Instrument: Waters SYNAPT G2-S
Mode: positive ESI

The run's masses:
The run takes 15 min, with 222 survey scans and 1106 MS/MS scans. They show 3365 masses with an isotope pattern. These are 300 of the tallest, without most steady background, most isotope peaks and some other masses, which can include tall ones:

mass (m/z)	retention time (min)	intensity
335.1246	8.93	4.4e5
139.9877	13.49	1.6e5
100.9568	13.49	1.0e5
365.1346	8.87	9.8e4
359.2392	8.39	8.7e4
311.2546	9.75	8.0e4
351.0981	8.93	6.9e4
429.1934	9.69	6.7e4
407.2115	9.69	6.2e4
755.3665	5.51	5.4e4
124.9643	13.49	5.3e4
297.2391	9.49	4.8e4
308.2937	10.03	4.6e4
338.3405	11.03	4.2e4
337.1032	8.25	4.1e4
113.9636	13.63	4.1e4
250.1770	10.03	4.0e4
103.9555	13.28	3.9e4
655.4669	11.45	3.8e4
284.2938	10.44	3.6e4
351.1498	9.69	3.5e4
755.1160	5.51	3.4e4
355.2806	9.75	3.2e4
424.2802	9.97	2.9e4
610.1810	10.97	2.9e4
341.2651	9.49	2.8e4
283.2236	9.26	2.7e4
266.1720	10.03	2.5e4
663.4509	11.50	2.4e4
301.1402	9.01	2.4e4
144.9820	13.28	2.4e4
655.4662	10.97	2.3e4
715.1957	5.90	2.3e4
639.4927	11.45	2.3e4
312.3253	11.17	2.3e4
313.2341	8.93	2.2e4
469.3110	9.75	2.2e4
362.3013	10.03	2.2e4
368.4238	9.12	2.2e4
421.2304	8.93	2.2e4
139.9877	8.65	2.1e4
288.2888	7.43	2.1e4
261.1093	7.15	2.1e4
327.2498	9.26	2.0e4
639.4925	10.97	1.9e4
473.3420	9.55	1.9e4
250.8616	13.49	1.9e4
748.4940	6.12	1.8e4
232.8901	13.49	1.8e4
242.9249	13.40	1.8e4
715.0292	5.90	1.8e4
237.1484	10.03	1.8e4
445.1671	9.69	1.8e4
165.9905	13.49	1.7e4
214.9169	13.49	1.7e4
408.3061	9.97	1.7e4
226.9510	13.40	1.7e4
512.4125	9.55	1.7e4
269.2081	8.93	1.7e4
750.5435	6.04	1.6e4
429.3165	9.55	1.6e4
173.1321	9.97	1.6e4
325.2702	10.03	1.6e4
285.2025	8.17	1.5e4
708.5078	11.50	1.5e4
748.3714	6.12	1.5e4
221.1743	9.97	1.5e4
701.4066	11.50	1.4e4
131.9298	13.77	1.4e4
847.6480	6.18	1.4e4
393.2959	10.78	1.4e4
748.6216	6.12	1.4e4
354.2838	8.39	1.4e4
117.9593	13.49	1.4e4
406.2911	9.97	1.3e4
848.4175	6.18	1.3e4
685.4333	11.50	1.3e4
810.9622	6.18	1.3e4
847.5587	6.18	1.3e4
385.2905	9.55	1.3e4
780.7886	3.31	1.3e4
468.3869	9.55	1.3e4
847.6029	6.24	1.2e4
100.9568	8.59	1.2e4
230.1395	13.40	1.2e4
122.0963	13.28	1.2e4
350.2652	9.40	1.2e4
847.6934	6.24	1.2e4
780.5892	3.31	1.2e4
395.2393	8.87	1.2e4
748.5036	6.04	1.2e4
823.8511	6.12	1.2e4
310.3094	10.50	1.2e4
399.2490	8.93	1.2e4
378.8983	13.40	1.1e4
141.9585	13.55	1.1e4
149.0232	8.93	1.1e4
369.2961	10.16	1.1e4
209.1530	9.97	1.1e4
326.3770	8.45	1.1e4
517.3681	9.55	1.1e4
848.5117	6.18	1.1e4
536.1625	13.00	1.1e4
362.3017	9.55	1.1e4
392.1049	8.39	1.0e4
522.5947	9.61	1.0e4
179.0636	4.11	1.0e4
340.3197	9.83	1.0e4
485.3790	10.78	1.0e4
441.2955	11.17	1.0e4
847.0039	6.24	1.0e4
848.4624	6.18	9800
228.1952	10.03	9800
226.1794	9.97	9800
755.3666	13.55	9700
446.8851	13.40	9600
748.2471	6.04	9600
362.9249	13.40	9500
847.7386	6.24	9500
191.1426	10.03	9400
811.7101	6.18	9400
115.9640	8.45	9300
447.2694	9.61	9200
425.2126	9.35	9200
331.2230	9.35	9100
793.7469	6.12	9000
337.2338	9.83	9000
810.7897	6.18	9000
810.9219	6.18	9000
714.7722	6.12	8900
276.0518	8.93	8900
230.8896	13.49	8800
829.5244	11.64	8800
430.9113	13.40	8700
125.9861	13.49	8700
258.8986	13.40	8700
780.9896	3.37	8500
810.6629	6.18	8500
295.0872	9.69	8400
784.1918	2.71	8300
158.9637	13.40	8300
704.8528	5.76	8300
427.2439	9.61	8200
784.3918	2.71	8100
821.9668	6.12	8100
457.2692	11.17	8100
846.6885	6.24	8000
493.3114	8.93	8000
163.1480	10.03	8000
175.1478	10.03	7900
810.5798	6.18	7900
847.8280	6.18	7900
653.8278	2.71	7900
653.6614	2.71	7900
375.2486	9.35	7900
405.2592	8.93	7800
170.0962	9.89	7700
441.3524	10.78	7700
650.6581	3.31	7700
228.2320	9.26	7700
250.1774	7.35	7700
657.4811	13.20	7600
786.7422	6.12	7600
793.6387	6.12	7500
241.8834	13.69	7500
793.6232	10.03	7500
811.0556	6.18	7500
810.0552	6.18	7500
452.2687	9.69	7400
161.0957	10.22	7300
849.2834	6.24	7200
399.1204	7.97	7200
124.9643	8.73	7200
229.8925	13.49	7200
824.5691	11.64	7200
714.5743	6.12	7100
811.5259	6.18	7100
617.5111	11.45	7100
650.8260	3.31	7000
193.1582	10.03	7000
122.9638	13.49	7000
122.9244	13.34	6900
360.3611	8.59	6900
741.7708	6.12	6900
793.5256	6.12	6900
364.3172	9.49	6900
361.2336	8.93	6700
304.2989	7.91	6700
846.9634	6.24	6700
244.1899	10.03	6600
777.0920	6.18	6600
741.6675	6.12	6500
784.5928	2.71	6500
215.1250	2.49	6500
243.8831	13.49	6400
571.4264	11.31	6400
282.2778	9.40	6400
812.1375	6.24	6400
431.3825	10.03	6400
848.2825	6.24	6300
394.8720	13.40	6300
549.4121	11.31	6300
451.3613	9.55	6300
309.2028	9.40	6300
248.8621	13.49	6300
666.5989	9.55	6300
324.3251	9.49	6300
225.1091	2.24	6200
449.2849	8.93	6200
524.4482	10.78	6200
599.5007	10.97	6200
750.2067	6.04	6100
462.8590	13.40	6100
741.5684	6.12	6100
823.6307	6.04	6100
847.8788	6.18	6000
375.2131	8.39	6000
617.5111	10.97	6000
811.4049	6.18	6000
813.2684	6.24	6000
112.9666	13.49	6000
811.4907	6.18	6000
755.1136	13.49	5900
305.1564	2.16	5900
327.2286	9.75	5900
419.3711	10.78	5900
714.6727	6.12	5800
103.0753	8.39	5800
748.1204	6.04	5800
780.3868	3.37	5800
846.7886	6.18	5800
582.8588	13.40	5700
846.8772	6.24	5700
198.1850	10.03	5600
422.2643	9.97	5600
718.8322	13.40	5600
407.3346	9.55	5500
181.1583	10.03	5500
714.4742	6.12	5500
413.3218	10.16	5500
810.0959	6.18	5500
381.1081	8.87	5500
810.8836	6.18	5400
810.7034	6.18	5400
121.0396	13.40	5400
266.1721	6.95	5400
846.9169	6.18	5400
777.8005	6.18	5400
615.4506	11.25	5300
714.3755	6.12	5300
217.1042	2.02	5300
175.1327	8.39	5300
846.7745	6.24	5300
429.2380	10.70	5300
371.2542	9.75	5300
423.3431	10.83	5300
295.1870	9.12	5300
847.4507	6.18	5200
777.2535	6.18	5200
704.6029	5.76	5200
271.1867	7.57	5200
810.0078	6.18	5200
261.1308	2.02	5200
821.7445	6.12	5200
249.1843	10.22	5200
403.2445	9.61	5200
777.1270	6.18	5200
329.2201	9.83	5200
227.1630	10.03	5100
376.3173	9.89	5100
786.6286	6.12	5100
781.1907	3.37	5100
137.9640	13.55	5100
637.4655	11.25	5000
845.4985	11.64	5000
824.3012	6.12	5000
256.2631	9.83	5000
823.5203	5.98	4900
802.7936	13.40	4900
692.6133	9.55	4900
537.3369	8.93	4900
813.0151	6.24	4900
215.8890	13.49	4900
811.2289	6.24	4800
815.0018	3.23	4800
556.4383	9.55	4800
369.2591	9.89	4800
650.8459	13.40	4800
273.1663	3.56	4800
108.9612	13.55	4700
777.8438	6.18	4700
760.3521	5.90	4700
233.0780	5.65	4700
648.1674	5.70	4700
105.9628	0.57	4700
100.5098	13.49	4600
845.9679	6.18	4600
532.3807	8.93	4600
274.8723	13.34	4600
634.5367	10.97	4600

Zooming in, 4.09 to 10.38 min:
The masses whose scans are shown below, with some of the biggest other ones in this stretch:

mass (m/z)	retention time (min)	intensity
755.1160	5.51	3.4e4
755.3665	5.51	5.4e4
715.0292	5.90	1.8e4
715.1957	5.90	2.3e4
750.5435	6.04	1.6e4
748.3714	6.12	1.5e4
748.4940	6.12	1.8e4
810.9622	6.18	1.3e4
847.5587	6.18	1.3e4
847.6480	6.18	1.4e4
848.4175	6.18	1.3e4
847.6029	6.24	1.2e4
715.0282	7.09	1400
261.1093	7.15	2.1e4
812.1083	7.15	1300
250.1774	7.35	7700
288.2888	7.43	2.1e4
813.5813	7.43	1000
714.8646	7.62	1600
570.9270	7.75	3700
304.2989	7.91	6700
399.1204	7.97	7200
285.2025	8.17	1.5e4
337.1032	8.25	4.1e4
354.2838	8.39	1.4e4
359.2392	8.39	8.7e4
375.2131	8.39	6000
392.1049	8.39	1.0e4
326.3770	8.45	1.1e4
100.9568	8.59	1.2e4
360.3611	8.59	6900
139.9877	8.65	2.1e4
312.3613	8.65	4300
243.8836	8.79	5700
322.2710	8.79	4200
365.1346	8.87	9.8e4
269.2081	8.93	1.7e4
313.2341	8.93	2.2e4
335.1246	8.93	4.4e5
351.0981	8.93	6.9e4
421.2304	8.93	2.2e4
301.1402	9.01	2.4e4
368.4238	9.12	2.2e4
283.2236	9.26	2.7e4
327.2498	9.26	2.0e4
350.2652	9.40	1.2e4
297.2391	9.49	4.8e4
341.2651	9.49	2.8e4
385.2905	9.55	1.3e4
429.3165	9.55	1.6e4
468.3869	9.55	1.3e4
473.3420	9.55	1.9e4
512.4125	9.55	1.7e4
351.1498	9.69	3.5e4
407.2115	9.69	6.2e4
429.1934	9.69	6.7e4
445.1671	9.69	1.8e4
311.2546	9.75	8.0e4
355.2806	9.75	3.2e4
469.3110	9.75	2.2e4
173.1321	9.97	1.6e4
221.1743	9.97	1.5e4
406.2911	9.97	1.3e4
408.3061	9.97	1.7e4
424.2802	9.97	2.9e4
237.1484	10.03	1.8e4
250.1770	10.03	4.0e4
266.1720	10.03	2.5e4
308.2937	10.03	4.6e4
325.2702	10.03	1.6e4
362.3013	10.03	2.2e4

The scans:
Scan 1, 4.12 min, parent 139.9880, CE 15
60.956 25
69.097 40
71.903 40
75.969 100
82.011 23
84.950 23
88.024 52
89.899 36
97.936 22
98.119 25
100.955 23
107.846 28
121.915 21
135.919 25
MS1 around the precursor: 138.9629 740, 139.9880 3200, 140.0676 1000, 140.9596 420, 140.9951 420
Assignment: No confident match or formula.

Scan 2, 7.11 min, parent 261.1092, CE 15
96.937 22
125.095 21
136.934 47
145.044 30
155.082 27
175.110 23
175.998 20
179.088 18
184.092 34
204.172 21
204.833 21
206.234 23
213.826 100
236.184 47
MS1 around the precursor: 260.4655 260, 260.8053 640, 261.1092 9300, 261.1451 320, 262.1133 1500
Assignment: Neutral losses: C3H2O3 to 175.110.

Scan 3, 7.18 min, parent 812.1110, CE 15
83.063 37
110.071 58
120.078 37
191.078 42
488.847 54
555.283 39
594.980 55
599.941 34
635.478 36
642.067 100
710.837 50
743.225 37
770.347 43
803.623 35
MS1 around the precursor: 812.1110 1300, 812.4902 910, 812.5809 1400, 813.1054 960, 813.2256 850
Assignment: Unassigned. The spectrum may be mixed.

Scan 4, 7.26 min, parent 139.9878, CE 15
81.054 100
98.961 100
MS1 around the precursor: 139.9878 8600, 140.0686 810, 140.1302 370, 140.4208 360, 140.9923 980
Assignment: Likely inorganic or metal-containing ion. This scan alone may not settle the call. The spectrum may be mixed.

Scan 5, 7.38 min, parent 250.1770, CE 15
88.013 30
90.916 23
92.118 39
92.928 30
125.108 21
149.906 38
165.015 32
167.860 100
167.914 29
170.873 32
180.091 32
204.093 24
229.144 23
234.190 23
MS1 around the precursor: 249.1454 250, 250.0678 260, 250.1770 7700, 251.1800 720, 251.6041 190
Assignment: No annotation.

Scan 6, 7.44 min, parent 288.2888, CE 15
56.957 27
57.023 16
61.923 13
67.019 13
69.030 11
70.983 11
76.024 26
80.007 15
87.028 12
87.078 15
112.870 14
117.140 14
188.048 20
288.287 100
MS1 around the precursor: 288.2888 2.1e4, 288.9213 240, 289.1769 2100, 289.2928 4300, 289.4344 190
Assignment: Unknown.

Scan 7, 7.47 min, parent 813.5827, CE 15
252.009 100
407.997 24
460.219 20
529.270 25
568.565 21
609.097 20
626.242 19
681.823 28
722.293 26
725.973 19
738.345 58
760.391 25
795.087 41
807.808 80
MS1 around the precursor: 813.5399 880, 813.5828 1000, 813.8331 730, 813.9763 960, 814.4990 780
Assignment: Unknown. The spectrum may be mixed.

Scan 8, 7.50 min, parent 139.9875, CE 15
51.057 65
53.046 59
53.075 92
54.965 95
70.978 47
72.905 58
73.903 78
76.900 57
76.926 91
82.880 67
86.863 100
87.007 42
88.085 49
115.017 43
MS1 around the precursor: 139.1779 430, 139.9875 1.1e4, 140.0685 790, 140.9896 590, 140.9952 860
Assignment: Not annotated.

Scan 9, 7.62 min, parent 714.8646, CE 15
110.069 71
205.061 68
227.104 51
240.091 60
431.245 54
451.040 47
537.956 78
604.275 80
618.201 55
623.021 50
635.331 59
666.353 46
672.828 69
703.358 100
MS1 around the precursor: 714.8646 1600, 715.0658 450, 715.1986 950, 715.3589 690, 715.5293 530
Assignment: Likely multiply charged ion. This ion alone may not settle the call. The spectrum may be mixed.

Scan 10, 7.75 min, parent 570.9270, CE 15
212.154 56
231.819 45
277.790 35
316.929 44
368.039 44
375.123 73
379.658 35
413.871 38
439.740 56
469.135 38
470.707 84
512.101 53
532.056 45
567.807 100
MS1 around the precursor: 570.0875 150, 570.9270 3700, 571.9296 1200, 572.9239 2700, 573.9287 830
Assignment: Likely inorganic or metal-containing ion. This scan alone may not settle the call.

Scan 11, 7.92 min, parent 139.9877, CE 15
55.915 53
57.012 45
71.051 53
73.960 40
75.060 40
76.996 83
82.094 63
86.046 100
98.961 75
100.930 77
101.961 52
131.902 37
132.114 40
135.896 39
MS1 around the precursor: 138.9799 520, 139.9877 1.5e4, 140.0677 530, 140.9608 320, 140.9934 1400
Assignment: No annotation.

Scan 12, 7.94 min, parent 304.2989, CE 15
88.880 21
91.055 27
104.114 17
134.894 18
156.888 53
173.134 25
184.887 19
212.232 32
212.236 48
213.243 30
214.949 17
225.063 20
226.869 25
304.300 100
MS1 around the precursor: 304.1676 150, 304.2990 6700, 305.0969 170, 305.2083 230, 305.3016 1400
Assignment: Tentative composition C21H38N+. Much of the strong signal is not assigned to this ion.

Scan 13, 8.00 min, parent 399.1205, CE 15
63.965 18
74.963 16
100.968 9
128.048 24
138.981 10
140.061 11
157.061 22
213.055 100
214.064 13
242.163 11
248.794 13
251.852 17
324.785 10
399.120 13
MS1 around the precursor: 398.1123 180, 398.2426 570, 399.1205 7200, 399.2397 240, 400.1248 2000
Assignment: Tentative composition C25H19O5+. Likely class: Benzene and substituted derivatives. This scan alone may not settle the call.
Chance of each structure for C25H18O5 [M+H]+: bis[4-(4-hydroxyphenoxy)phenyl]methanone, O=C(c1ccc(Oc2ccc(O)cc2)cc1)c1ccc(Oc2ccc(O)cc2)cc1: 11%; bis[4-hydroxy-2-(4-hydroxyphenyl)phenyl]methanone, O=C(c1ccc(O)cc1-c1ccc(O)cc1)c1ccc(O)cc1-c1ccc(O)cc1: 5%; bis[4-(3-hydroxyphenoxy)phenyl]methanone, O=C(c1ccc(Oc2cccc(O)c2)cc1)c1ccc(Oc2cccc(O)c2)cc1: 4%; not listed: 80%
Peak formulas, by exact mass: 399.120 precursor; 214.064 C13H10O3+•; 213.055 C13H9O3+; 140.061 C11H8+•

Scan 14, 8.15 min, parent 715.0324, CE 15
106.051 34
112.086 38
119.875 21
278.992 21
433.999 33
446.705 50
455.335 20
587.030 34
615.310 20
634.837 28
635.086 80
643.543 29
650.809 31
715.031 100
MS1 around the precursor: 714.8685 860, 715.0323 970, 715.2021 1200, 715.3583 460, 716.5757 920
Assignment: Unknown. The spectrum may be mixed.

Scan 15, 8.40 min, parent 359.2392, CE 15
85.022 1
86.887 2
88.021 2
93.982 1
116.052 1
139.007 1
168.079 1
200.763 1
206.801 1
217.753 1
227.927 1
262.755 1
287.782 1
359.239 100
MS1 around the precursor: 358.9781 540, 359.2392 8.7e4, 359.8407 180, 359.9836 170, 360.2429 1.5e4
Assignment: Composition C17H36NaO6+; not identified further. This ion alone may not settle the call.

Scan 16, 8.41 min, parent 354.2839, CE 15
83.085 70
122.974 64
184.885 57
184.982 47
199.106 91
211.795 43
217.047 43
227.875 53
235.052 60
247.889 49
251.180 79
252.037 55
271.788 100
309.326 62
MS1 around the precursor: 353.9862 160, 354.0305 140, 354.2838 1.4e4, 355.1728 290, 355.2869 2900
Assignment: Comes out with scan 15, and the two masses fit one molecule, C17H36O6, as [M+Na]+ there and [M+NH4]+ here. So this ion is probably C17H40NO6+.

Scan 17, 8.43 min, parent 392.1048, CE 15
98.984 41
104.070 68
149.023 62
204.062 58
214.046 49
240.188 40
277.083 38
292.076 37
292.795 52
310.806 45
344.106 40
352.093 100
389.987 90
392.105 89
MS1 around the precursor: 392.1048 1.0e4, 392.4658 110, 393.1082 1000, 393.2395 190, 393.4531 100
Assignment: Unknown.

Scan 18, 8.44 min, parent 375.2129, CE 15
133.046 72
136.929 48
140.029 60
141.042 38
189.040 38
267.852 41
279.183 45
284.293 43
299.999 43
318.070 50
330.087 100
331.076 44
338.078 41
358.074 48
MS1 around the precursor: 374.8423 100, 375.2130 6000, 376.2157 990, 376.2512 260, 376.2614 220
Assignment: Appears at about the same time as scan 15, and the two masses fit one molecule, C17H36O6, as [M+Na]+ there and [M+K]+ here. That would make the ion C17H36KO6+.

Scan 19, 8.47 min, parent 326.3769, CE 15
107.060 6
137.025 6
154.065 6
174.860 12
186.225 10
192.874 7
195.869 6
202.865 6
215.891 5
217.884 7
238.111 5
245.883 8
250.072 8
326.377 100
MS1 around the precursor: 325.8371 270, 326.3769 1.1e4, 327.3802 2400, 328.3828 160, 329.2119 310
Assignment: Composition C22H48N+; not identified further. This scan alone may not settle the call.

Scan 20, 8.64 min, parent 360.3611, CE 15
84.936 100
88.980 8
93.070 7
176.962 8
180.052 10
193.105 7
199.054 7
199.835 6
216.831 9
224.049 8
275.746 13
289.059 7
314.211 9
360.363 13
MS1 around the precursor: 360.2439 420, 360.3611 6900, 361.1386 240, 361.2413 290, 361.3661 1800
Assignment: Tentative composition C25H46N+. This scan alone may not settle the call. Much of the strong signal is not assigned to this ion.

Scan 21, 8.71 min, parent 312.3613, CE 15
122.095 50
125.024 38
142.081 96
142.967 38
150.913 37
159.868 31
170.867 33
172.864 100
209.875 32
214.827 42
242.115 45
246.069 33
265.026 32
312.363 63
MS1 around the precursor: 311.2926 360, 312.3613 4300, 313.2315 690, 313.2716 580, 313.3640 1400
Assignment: No confident match or formula.

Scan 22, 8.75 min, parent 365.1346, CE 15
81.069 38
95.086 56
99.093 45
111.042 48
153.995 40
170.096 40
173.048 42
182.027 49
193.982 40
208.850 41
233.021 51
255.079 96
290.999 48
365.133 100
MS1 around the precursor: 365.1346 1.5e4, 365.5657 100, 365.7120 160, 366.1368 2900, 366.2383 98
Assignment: Unassigned.

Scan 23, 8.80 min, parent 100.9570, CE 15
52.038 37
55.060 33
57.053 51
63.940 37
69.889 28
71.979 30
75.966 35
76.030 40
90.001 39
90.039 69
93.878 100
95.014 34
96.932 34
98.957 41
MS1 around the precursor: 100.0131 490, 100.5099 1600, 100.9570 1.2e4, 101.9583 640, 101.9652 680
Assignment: Unassigned.

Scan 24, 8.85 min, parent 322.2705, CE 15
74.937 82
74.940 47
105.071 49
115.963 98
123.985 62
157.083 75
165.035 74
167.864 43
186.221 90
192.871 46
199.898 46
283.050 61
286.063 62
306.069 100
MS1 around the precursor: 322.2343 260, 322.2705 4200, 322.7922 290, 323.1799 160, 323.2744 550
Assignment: No confident match or formula.

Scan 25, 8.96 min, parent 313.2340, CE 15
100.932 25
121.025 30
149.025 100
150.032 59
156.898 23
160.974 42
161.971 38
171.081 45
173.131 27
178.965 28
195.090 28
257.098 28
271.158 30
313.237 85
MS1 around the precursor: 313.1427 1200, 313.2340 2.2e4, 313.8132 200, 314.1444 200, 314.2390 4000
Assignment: Not annotated.

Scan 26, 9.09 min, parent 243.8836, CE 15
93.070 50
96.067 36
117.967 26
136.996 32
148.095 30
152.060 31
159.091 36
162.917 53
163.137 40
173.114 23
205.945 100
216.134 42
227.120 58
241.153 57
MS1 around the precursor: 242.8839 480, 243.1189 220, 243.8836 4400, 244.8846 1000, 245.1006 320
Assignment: No annotation.

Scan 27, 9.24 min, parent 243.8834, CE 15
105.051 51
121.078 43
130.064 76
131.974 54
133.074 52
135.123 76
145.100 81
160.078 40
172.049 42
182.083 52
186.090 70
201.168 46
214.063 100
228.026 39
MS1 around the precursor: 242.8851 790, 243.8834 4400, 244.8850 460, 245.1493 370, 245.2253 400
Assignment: No annotation.

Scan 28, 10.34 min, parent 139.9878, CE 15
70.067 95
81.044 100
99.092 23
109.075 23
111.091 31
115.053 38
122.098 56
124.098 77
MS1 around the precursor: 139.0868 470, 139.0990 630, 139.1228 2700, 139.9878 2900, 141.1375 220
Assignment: No annotation.

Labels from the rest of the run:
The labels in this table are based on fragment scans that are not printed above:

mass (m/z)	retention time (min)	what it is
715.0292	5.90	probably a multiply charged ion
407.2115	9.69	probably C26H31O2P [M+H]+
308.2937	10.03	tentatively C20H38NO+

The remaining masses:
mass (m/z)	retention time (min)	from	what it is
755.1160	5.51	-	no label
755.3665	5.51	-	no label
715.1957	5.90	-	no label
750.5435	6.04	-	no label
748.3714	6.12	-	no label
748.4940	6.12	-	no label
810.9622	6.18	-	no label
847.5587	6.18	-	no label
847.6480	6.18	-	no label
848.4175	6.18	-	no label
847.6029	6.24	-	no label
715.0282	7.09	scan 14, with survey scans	probably an isotope peak of 714.6940
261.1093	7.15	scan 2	no label
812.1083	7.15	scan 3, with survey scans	probably an isotope peak of 811.7752
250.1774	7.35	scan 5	no label
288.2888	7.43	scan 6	no label
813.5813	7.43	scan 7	no label
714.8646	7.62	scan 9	probably a multiply charged ion
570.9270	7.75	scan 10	probably an inorganic or metal-containing ion
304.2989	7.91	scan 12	tentatively C21H38N+ (the spectrum may be mixed)
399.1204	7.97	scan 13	tentatively C25H19O5+
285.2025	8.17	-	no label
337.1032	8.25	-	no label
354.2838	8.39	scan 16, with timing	probably [M+NH4]+ of the molecule that gives 359.2392 (C17H36O6)
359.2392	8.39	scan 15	probably C17H36NaO6+, which with 354.2838 and 375.2131 fits [M+Na]+ of C17H36O6
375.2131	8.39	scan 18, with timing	probably [M+K]+ of the molecule that gives 359.2392 (C17H36O6)
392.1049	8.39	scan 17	no label
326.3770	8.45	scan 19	probably C22H48N+
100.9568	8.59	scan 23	no label
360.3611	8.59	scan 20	tentatively C25H46N+ (the spectrum may be mixed)
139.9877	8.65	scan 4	probably an inorganic or metal-containing ion
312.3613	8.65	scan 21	no label
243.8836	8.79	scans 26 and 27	no label
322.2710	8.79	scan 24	no label
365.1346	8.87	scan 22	no label
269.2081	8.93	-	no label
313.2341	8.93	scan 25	no label
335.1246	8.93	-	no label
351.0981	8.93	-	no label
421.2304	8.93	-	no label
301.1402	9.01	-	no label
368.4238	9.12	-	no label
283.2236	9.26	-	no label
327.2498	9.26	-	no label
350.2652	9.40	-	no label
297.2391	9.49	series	likely an ethoxylated polymer, one of a series 44.026 Da apart in neutral mass
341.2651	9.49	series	likely an ethoxylated polymer, one of a series 44.026 Da apart in neutral mass
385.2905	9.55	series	likely an ethoxylated polymer, one of a series 44.026 Da apart in neutral mass
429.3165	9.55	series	likely an ethoxylated polymer, one of a series 44.026 Da apart in neutral mass
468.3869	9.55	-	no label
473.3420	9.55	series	likely an ethoxylated polymer, one of a series 44.026 Da apart in neutral mass
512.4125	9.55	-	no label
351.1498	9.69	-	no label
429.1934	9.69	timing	probably [M+Na]+ of the molecule that gives 407.2115 (C26H31O2P)
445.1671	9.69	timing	probably [M+K]+ of the molecule that gives 407.2115 (C26H31O2P)
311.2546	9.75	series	likely an ethoxylated polymer, one of a series 44.026 Da apart in neutral mass
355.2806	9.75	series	likely an ethoxylated polymer, one of a series 44.026 Da apart in neutral mass
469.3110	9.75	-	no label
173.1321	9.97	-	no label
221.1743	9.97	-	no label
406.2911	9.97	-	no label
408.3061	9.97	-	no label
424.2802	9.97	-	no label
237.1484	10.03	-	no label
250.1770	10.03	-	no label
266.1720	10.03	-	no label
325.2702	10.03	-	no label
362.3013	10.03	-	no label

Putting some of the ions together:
- At 8.39 min, 3 masses probably come from one molecule, C17H36O6: 359.2392 [M+Na]+, 354.2838 [M+NH4]+ and 375.2131 [M+K]+.
- At 9.69 min, 3 masses probably come from one molecule, C26H31O2P: 407.2115 [M+H]+, 429.1934 [M+Na]+ and 445.1671 [M+K]+.